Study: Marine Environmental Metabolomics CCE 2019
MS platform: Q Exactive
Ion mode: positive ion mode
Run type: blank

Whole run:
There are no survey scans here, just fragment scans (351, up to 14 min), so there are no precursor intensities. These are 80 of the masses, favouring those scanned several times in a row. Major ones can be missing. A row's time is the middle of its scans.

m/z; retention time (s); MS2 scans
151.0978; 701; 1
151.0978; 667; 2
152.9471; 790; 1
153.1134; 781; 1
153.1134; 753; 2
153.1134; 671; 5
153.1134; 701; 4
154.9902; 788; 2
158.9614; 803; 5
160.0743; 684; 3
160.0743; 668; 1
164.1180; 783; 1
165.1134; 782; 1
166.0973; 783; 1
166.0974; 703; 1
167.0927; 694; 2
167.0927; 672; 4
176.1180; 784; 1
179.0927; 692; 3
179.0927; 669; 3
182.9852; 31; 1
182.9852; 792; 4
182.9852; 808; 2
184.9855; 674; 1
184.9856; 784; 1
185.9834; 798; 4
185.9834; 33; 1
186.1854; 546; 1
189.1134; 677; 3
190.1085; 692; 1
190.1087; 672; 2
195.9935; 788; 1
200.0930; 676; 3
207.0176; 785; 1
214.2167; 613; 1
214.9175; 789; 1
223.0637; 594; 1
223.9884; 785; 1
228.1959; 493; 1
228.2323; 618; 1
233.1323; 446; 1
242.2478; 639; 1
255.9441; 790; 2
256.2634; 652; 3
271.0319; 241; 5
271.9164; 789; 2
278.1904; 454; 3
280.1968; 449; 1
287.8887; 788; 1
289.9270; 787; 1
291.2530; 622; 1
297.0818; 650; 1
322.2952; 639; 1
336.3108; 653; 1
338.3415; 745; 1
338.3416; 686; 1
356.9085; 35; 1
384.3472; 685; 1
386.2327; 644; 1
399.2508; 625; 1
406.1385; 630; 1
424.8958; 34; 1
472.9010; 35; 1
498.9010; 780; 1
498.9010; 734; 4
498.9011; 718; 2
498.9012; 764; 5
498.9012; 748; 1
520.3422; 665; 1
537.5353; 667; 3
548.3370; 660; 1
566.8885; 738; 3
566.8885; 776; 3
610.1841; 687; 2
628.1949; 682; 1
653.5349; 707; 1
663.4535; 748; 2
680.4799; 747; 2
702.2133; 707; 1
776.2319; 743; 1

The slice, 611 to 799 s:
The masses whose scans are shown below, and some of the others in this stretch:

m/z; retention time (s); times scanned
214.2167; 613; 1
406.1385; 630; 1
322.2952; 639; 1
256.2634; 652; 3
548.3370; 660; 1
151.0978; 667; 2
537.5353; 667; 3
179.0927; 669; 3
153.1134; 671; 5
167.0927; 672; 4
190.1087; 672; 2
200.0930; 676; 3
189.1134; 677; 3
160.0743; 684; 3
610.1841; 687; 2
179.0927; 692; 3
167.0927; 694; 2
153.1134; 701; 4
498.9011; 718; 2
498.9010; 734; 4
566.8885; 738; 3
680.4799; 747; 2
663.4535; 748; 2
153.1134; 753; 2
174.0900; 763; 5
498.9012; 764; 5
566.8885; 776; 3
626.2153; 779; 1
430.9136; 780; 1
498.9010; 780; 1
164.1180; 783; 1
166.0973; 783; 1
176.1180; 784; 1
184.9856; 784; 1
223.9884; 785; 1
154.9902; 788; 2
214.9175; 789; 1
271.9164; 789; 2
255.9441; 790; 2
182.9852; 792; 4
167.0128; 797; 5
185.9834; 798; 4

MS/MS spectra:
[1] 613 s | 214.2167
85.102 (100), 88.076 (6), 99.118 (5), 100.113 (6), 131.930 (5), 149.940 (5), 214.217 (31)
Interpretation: Composition C13H28NO+; not identified further.
Annotated peaks:
214.217: precursor
100.113: C6H14N+
99.118: C7H15+
88.076: C4H10NO+
85.102: C6H13+

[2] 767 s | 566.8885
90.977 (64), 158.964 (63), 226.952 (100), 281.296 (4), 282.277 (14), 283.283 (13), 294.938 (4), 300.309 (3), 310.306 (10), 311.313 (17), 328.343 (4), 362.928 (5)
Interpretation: Reads as salt cluster ion.

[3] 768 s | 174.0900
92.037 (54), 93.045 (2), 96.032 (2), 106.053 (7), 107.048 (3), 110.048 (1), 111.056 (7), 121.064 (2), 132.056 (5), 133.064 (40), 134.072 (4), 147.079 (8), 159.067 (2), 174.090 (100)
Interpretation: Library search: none. No formula scored well. Neutral losses: HCN to 147.079. Small ions: 134.072 C7H8N3+, 132.056 C7H6N3+.

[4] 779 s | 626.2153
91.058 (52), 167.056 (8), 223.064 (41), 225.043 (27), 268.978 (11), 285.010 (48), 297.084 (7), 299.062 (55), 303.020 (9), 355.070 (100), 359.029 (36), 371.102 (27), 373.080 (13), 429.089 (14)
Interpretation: Reads as siloxane background ion.

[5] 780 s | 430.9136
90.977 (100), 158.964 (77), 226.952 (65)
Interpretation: Reads as salt cluster ion.

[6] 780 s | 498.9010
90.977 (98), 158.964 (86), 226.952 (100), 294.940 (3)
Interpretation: Reads as salt cluster ion.

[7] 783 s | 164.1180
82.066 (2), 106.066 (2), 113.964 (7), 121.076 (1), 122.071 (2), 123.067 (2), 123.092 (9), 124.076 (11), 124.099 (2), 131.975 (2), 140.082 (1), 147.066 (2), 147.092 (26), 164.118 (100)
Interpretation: Tentative composition C9H14N3+.
Annotated peaks:
164.118: precursor
147.092: C9H11N2+
123.092: C7H11N2+
122.071: C6H8N3+
121.076: C7H9N2+
106.066: C7H8N+
82.066: C5H8N+

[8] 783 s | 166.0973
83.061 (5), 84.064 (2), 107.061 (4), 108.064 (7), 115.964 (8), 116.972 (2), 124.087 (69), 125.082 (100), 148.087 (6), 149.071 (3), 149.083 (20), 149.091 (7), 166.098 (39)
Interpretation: Likely formula C8H11N3O ([M+H]+, ion C8H12N3O+).

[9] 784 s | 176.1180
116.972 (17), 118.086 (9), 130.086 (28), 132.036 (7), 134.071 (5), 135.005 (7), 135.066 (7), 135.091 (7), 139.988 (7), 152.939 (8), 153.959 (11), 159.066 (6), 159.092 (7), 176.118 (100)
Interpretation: Tentative composition C10H14N3+. This spectrum alone may not be enough to confirm it.

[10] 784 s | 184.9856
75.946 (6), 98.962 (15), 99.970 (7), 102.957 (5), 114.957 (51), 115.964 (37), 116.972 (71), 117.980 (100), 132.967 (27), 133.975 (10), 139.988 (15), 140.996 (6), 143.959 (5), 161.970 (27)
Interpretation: Reads as inorganic or metal-containing ion.

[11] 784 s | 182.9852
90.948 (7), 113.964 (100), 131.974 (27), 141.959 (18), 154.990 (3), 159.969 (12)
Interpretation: Reads as inorganic or metal-containing ion.

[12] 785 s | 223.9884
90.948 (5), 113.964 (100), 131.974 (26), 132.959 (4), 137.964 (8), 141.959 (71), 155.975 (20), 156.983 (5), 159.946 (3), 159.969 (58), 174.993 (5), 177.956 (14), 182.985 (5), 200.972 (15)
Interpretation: Reads as inorganic or metal-containing ion.

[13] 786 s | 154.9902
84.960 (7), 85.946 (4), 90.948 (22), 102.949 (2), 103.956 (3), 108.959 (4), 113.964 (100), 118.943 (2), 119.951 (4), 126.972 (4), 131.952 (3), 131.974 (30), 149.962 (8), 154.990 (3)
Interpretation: Reads as inorganic or metal-containing ion.

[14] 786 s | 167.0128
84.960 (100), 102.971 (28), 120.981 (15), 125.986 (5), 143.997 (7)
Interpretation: Reads as inorganic or metal-containing ion.

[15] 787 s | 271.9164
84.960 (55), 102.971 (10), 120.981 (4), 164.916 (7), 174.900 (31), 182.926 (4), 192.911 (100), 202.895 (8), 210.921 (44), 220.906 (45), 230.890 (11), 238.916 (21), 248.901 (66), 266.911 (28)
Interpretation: Reads as inorganic or metal-containing ion.

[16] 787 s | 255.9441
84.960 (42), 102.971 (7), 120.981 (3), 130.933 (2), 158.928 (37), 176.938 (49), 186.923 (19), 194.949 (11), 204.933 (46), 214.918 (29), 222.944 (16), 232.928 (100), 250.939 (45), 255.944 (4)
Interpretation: Reads as inorganic or metal-containing ion.

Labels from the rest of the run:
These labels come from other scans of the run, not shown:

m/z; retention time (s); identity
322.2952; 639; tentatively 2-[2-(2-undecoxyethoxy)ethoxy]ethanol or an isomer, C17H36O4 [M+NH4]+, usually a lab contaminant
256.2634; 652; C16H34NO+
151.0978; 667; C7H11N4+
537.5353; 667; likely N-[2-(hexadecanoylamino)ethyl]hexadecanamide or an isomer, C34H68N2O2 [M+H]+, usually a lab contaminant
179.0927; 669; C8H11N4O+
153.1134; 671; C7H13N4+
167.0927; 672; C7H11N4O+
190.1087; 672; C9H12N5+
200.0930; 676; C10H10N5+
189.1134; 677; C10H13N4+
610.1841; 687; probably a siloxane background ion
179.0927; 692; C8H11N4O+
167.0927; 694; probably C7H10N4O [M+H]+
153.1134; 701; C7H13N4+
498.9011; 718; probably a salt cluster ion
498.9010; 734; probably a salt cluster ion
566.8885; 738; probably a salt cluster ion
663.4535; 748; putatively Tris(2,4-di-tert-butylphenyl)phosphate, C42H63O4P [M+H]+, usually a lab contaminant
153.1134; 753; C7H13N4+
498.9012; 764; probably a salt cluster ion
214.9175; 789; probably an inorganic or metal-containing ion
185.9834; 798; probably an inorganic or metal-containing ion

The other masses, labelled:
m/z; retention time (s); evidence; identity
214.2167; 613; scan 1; C13H28NO+
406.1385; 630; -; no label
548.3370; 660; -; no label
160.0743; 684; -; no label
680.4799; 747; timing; probably [M+NH4]+ of the molecule that gives 663.4535 (putatively Tris(2,4-di-tert-butylphenyl)phosphate), usually a lab contaminant
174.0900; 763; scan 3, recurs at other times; no label (perhaps background, or a peak's tail)
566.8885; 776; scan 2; probably a salt cluster ion
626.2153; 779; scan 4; probably a siloxane background ion
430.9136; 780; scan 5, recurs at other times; probably a salt cluster ion (perhaps background, or a peak's tail)
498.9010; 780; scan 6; probably a salt cluster ion
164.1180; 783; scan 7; tentatively C9H14N3+
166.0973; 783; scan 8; probably C8H11N3O [M+H]+
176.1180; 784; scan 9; tentatively C10H14N3+
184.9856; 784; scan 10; probably an inorganic or metal-containing ion
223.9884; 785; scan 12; probably an inorganic or metal-containing ion
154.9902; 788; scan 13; probably an inorganic or metal-containing ion
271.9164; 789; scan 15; probably an inorganic or metal-containing ion
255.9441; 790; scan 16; probably an inorganic or metal-containing ion
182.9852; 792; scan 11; probably an inorganic or metal-containing ion
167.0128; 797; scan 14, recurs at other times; probably an inorganic or metal-containing ion (perhaps background, or a peak's tail)

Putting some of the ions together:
- At 748 s, 2 masses probably come from one molecule, putatively Tris(2,4-di-tert-butylphenyl)phosphate (C42H63O4P), usually a lab contaminant: 663.4535 [M+H]+ and 680.4799 [M+NH4]+.